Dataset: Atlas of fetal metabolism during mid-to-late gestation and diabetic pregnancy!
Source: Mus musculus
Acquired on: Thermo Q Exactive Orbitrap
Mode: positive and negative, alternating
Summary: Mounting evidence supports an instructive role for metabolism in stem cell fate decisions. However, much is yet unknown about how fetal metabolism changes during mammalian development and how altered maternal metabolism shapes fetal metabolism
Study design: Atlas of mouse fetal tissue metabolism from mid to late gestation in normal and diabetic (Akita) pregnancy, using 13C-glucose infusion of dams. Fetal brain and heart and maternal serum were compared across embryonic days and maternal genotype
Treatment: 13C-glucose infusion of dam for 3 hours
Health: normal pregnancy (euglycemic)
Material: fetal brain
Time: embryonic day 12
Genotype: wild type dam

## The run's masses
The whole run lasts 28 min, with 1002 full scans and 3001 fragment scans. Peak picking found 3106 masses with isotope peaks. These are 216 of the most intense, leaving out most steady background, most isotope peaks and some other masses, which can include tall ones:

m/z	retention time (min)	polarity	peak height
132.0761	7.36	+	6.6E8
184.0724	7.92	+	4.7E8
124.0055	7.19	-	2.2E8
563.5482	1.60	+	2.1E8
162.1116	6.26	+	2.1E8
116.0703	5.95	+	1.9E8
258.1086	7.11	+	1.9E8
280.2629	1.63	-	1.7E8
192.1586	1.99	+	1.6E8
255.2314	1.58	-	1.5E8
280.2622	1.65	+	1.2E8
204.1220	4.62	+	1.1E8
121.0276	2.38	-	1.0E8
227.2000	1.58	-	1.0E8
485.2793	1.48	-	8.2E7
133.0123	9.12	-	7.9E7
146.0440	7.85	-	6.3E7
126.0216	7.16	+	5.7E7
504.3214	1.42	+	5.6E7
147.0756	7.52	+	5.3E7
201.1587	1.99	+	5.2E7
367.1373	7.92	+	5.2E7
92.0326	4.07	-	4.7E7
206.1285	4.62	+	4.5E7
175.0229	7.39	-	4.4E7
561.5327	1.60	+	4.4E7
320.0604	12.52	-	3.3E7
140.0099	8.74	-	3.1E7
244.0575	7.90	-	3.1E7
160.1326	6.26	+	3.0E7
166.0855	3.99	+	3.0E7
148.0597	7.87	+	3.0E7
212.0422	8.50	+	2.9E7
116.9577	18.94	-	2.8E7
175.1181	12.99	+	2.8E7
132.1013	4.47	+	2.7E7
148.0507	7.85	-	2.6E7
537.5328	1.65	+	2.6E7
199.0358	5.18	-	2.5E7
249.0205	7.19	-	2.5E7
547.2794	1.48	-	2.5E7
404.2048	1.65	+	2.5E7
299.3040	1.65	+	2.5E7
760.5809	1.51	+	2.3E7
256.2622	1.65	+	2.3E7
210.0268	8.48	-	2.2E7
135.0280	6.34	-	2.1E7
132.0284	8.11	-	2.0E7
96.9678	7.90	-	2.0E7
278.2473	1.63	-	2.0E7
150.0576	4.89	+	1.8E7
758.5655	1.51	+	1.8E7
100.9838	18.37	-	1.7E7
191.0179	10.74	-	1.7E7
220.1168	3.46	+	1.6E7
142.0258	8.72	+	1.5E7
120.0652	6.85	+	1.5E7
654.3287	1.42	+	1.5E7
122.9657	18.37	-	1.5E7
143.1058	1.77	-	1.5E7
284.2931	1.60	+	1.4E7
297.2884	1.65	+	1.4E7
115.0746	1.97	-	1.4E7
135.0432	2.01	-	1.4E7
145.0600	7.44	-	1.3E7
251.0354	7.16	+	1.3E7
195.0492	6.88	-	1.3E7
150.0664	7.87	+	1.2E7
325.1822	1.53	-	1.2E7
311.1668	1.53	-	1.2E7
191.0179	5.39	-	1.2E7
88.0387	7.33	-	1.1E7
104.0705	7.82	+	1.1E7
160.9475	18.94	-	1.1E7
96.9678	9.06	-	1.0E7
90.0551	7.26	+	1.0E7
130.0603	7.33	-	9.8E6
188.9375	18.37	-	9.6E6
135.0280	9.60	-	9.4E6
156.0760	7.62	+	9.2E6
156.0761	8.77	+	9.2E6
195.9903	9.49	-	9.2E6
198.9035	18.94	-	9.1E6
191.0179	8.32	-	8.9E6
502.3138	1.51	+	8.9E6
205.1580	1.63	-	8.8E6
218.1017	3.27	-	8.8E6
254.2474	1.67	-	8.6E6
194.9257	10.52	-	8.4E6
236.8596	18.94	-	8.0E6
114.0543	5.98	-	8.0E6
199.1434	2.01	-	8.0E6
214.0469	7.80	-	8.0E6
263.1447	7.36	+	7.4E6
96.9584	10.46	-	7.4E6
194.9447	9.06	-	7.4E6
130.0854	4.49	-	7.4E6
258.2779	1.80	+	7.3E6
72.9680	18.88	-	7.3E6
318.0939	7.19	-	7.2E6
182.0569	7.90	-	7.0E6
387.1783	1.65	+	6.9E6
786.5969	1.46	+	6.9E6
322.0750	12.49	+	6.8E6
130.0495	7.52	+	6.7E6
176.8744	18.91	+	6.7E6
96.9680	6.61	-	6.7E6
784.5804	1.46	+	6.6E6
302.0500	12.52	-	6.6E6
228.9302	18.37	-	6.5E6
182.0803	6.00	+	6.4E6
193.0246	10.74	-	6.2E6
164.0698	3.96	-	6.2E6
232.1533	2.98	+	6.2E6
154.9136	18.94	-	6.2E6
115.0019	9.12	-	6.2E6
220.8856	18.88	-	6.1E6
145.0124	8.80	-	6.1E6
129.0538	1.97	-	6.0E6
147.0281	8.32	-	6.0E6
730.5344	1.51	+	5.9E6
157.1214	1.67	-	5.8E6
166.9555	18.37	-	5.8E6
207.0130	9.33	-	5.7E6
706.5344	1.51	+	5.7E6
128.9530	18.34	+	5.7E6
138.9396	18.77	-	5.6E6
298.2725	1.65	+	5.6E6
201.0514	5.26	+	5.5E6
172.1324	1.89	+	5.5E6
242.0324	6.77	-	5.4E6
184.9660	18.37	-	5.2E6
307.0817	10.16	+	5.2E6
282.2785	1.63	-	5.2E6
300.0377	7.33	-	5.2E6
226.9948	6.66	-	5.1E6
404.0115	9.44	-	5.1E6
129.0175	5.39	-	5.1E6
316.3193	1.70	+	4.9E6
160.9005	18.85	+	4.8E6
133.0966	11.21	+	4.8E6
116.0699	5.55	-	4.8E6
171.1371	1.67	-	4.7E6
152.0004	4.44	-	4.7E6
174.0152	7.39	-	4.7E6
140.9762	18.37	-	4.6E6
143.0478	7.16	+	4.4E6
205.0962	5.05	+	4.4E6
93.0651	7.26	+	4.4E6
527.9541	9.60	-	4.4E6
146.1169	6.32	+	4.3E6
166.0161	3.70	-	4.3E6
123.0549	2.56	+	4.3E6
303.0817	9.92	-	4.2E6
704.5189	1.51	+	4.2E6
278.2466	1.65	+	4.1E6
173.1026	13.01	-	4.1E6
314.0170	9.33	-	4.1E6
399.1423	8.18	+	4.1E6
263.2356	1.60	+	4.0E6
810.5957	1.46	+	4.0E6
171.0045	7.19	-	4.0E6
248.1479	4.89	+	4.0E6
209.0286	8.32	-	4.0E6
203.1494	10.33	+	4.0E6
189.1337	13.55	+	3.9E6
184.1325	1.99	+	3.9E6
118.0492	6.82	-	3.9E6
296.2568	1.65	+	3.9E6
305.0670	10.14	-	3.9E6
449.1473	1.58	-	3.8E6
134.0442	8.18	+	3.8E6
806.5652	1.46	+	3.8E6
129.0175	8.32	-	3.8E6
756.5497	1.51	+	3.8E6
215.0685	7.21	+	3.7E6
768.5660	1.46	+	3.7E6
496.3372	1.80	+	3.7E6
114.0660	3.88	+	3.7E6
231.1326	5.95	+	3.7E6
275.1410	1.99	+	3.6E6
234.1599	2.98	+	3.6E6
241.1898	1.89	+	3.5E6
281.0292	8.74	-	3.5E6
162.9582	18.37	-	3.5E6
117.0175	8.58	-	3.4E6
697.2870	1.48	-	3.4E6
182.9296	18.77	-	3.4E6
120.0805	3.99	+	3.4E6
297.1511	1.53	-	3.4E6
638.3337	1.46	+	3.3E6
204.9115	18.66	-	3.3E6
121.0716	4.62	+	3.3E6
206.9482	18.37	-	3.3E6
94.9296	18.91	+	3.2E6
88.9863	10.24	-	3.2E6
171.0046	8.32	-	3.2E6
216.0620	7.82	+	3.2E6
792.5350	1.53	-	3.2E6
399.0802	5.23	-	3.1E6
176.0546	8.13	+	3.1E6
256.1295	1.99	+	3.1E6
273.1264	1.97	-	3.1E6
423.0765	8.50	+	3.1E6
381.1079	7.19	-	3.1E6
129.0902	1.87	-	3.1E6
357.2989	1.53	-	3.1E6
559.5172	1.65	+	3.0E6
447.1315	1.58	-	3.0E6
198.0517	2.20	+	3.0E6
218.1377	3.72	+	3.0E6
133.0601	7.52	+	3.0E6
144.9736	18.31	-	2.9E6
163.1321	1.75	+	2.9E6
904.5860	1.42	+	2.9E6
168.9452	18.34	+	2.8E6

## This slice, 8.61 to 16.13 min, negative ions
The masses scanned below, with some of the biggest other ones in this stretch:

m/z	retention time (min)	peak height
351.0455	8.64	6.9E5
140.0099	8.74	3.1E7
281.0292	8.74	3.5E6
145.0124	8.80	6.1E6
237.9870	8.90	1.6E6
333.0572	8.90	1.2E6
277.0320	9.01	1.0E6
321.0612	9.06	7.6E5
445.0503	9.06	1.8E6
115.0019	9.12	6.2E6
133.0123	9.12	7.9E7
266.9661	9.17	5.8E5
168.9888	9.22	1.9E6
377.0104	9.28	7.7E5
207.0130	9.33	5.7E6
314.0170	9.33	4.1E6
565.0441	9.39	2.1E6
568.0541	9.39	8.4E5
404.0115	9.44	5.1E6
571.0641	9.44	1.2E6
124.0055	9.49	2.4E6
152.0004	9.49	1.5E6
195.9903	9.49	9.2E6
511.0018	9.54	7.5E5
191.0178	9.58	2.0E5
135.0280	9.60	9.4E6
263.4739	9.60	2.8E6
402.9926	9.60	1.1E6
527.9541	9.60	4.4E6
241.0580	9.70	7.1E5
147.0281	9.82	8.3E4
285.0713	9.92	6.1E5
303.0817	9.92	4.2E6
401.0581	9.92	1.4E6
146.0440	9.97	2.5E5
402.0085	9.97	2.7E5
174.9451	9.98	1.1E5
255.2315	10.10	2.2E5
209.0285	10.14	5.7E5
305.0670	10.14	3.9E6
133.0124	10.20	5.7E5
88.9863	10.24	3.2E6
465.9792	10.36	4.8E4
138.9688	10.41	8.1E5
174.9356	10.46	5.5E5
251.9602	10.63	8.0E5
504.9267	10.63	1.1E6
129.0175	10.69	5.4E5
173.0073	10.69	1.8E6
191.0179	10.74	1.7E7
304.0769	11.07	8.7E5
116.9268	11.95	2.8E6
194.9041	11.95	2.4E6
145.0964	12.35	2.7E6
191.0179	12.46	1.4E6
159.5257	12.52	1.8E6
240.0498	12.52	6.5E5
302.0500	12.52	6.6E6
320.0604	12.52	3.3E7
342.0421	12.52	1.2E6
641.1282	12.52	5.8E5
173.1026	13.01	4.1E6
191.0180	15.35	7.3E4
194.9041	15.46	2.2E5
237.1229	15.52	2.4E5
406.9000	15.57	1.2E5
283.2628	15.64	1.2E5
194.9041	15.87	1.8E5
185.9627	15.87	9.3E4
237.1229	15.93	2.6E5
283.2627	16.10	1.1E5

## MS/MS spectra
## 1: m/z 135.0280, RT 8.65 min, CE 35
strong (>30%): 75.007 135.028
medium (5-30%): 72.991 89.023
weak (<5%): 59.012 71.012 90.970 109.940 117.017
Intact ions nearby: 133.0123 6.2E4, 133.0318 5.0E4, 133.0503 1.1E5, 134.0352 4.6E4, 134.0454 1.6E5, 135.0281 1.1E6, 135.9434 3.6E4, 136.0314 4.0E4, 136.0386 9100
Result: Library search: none. No formula scored well. Neutral losses: CH2O2 to 89.023, C2H4O2 to 75.007.

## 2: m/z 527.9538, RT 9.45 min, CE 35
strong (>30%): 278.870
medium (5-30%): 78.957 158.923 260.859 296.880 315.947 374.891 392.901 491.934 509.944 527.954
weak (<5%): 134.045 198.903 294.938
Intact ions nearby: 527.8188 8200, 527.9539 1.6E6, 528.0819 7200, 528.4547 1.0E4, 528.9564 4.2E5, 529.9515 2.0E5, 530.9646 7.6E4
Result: Reads as inorganic or metal-containing ion. Confidence 0.80.

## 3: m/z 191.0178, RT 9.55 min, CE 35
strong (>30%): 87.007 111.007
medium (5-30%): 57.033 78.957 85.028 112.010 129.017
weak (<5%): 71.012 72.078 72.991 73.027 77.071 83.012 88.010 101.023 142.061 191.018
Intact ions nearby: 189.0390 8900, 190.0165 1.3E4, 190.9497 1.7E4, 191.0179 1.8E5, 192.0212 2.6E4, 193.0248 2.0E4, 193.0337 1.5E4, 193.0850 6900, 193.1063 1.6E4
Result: Composition C6H7O7-; not identified further. This scan alone may not settle the call. Much of the strong signal is not assigned to this ion.

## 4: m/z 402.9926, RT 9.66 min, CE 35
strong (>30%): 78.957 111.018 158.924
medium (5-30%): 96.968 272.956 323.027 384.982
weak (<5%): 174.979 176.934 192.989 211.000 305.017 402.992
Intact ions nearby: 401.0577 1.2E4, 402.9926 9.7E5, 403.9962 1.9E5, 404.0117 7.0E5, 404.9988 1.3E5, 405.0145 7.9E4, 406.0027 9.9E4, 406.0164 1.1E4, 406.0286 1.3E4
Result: Composition C9H13N2O12P2-; not identified further. Much of the strong signal is not assigned to this ion.

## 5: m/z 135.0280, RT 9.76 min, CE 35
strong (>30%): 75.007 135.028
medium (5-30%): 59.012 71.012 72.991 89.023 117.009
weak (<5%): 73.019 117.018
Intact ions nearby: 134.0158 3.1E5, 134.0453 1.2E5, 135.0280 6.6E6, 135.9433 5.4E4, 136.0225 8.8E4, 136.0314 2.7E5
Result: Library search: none. No formula scored well. Neutral losses: CH2O2 to 89.023, C2H4O2 to 75.007.

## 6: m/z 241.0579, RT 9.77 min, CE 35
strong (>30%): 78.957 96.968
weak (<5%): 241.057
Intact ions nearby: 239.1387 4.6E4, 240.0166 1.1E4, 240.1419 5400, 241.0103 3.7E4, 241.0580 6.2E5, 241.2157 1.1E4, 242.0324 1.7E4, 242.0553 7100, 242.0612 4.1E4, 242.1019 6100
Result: Ion C6H14N2O6P-, likely [M-H]- of C6H15N2O6P; structure open. Much of the strong signal is not assigned to this ion.

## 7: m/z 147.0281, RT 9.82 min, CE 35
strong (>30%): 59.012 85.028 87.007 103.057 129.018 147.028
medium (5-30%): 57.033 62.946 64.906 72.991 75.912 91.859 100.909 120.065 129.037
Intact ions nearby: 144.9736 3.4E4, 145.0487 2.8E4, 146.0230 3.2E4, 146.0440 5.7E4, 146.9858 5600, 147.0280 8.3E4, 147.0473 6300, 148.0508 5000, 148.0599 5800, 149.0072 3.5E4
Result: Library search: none. No formula scored well. Neutral losses: H2O to 129.018, C2H4O2 to 87.007.

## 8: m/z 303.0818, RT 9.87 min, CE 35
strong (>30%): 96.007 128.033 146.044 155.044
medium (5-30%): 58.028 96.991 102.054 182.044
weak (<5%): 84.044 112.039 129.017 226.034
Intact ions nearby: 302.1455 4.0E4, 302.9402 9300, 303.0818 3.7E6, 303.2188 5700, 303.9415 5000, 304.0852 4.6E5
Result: Likely spaglumic acid, CC(=O)NC(CC(=O)O)C(=O)NC(CCC(=O)O)C(=O)O or a close isomer (C11H16N2O8, [M-H]-).

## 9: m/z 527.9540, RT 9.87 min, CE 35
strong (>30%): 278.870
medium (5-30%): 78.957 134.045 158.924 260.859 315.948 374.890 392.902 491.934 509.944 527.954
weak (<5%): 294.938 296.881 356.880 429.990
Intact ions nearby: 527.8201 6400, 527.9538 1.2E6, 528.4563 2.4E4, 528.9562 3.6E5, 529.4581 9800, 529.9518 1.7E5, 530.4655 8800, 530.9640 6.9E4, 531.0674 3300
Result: Reads as inorganic or metal-containing ion. Confidence 0.80.

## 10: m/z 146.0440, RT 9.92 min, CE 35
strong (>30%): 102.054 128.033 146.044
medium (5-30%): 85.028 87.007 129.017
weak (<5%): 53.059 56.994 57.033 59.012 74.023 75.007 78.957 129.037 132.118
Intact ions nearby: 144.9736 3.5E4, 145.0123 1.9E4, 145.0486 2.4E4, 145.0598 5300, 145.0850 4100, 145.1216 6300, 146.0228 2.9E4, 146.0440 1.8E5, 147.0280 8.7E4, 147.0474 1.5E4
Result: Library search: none. No formula scored well. Neutral losses: H2O to 128.033, CO2 to 102.054.

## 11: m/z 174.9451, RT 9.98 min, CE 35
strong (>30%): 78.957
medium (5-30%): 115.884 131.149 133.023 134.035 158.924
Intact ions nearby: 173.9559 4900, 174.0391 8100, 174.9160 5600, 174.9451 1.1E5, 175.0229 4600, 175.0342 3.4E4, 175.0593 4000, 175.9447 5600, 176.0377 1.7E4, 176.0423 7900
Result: Reads as inorganic or metal-containing ion. This scan alone may not settle the call. Confidence 0.78.

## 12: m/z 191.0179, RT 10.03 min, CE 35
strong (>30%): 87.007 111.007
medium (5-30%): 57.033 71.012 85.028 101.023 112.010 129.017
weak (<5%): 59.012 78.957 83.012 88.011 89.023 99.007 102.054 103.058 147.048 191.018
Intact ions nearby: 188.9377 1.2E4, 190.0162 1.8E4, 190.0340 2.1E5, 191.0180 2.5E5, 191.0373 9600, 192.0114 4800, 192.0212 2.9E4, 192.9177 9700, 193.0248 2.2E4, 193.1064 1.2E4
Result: Composition C6H7O7-; not identified further. This scan alone may not settle the call. Much of the strong signal is not assigned to this ion.

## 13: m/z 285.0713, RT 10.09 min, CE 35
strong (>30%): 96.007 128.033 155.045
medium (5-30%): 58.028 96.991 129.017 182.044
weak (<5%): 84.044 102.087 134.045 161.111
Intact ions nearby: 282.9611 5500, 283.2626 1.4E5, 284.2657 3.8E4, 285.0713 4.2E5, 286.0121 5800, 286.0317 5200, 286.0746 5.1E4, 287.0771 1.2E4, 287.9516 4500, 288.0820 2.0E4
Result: This mass peaks at the same time as that of scan 8, and the two masses fit one molecule, C11H16N2O8, as [M-H]- there and [M-H-H2O]- here. That would make the ion C11H13N2O7-.

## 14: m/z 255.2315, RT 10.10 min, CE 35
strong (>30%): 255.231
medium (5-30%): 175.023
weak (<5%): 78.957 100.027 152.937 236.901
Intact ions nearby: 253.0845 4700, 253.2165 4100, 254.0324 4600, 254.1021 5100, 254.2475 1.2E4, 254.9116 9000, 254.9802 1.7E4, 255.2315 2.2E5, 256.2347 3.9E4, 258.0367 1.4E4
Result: Composition C16H31O2-; not identified further.

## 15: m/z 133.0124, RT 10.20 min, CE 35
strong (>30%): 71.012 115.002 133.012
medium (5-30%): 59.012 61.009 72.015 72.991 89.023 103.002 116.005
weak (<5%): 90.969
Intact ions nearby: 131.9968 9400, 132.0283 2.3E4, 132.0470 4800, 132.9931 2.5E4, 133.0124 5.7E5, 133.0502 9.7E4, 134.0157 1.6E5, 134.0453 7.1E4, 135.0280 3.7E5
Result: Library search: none. No formula scored well. Neutral losses: H2O to 115.002, C2H4O2 to 72.991.

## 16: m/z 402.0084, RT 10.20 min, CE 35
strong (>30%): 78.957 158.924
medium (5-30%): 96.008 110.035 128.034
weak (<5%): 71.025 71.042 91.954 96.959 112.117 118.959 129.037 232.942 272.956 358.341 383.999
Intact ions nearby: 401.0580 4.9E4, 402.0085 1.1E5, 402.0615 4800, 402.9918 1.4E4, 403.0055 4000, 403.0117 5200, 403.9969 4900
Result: Composition C9H14N3O11P2-; not identified further. This scan alone may not settle the call. Much of the strong signal is not assigned to this ion.

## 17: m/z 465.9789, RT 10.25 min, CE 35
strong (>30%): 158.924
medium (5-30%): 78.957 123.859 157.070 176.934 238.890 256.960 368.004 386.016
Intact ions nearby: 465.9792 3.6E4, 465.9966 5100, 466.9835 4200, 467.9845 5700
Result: [M-H]- of C9H16N3O13P3; best candidate, uncertain: dCTP, Nc1ccn(C2CC(O)C(COP(=O)(O)OP(=O)(O)OP(=O)(O)O)O2)c(=O)n1. Much of the strong signal is not assigned to this ion.

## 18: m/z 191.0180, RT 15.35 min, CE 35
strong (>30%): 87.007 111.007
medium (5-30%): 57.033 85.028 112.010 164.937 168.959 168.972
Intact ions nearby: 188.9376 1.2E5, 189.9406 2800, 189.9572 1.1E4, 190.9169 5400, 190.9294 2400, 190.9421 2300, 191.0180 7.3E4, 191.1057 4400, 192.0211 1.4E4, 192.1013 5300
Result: Ion formula probably C6H7O7-. The call may need more than this one scan. Much of the strong signal is not assigned to this ion.

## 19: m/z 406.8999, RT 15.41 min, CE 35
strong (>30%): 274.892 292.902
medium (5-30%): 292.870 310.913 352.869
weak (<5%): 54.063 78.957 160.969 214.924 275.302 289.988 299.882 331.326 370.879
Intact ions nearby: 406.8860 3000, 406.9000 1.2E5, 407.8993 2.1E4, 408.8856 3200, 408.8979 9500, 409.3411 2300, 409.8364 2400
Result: Reads as inorganic or metal-containing ion. Confidence 0.80.

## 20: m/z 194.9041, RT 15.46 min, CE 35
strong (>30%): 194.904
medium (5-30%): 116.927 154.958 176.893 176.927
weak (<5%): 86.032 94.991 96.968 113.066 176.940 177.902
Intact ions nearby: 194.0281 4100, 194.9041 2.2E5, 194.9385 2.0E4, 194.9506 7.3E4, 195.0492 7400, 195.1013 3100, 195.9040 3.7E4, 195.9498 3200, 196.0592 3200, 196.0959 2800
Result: Reads as inorganic or metal-containing ion. Confidence 0.80.

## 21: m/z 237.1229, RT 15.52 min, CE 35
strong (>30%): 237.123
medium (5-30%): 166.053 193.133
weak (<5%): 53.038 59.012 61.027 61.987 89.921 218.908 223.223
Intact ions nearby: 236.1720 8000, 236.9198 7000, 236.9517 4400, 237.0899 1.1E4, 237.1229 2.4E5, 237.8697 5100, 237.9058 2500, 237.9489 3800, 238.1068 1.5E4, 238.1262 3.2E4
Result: Ion formula probably C12H17N2O3-. This scan alone may not settle the call.

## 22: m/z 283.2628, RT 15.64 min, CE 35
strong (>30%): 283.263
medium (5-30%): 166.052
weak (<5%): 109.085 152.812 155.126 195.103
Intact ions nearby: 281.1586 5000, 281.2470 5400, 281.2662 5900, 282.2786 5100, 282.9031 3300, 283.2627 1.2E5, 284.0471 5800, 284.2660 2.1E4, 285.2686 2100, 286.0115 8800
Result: Composition C18H35O2-; not identified further.

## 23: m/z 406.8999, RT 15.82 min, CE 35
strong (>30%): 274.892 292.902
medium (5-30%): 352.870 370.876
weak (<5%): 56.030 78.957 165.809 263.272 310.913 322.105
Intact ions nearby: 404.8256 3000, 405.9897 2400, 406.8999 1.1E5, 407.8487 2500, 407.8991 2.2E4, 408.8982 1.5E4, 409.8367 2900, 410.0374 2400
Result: Reads as inorganic or metal-containing ion. Confidence 0.80.

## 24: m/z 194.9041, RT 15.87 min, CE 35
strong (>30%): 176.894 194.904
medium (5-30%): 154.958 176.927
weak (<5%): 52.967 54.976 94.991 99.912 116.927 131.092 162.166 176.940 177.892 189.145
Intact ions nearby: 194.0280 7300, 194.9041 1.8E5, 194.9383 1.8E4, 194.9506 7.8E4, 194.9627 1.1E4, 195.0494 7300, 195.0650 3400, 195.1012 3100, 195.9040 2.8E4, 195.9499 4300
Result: Reads as inorganic or metal-containing ion. Confidence 0.80.

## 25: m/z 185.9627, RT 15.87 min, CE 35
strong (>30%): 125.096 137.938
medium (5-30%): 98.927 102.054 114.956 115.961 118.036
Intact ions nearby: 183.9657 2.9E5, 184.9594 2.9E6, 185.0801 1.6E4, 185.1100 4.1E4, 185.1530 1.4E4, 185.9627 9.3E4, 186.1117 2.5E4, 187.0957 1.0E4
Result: Reads as inorganic or metal-containing ion. Confidence 0.80.

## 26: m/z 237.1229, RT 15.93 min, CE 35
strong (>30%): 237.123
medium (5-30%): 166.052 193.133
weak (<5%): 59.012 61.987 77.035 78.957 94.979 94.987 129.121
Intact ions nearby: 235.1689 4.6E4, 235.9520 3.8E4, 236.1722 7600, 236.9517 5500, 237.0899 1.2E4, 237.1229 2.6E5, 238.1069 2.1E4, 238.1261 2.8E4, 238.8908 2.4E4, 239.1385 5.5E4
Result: Ion formula probably C12H17N2O3-. This scan alone may not settle the call.

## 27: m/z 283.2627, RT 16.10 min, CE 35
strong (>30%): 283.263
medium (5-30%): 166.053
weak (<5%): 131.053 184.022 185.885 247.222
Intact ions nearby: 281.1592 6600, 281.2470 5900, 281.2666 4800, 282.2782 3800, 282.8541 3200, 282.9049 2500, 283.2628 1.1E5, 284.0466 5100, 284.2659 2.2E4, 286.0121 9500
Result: Composition C18H35O2-; not identified further.

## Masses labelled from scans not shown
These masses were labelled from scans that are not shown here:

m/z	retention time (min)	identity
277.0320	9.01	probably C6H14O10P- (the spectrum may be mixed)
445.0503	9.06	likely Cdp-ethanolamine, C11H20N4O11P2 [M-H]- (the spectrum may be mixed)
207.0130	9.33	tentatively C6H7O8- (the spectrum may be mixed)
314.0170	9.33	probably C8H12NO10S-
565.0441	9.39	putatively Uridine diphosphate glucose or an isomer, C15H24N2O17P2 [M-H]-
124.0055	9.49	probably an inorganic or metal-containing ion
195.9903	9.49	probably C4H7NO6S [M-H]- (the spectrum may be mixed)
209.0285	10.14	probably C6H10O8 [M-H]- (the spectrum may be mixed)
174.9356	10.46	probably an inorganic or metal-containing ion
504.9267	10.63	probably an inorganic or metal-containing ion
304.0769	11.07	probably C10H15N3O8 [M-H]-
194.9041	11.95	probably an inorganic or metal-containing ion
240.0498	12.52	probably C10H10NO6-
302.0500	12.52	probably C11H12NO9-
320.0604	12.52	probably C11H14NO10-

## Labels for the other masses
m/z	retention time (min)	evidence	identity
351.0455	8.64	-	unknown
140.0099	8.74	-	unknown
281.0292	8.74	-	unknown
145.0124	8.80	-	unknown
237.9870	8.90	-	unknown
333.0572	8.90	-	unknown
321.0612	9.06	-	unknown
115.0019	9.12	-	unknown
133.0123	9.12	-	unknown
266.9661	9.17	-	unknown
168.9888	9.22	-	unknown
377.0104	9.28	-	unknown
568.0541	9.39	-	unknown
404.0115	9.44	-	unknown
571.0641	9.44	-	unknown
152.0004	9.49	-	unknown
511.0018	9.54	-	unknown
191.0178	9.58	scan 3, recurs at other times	probably C6H7O7- (the spectrum may be mixed) (perhaps background, or a peak's tail)
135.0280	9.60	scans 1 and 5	unknown
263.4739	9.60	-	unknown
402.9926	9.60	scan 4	probably C9H13N2O12P2- (the spectrum may be mixed)
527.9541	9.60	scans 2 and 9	probably an inorganic or metal-containing ion
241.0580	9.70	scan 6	probably C6H15N2O6P [M-H]- (the spectrum may be mixed)
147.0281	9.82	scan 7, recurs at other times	unknown (perhaps background, or a peak's tail)
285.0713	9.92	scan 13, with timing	probably [M-H-H2O]- of the molecule that gives 303.0817 (likely spaglumic acid or an isomer)
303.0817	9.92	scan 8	likely spaglumic acid or an isomer, C11H16N2O8 [M-H]-
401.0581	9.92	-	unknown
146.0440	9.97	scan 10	unknown
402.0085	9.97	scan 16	probably C9H14N3O11P2- (the spectrum may be mixed)
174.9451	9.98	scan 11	probably an inorganic or metal-containing ion
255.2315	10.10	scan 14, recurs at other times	probably C16H31O2- (perhaps background, or a peak's tail)
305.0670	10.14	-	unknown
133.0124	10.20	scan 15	unknown
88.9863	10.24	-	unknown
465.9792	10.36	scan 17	tentatively dCTP, C9H16N3O13P3 [M-H]- (the spectrum may be mixed)
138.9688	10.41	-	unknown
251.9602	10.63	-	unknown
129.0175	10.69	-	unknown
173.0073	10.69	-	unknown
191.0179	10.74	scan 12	probably C6H7O7- (the spectrum may be mixed)
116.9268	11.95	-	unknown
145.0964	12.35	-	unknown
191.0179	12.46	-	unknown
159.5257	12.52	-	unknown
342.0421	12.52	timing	probably [M+Na-2H]- of the molecule that gives 320.0604 (C11H15NO10)
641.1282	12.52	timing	probably [2M-H]- of the molecule that gives 320.0604 (C11H15NO10)
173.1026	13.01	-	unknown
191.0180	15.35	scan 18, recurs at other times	tentatively C6H7O7- (the spectrum may be mixed) (perhaps background, or a peak's tail)
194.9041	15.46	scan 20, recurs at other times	probably an inorganic or metal-containing ion (perhaps background, or a peak's tail)
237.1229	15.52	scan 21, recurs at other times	tentatively C12H17N2O3- (perhaps background, or a peak's tail)
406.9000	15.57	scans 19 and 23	probably an inorganic or metal-containing ion
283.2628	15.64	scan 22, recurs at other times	probably C18H35O2- (perhaps background, or a peak's tail)
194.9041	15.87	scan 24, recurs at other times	probably an inorganic or metal-containing ion (perhaps background, or a peak's tail)
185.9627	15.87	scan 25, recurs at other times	probably an inorganic or metal-containing ion (perhaps background, or a peak's tail)
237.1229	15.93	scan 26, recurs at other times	tentatively C12H17N2O3- (perhaps background, or a peak's tail)
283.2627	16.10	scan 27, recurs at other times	probably C18H35O2- (perhaps background, or a peak's tail)

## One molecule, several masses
- At 9.92 min, 2 masses probably come from one molecule, likely spaglumic acid or an isomer (C11H16N2O8): 303.0817 [M-H]- and 285.0713 [M-H-H2O]-.
- At 12.52 min, 3 masses probably come from one molecule, C11H15NO10: 320.0604 [M-H]-, 342.0421 [M+Na-2H]- and 641.1282 [2M-H]-.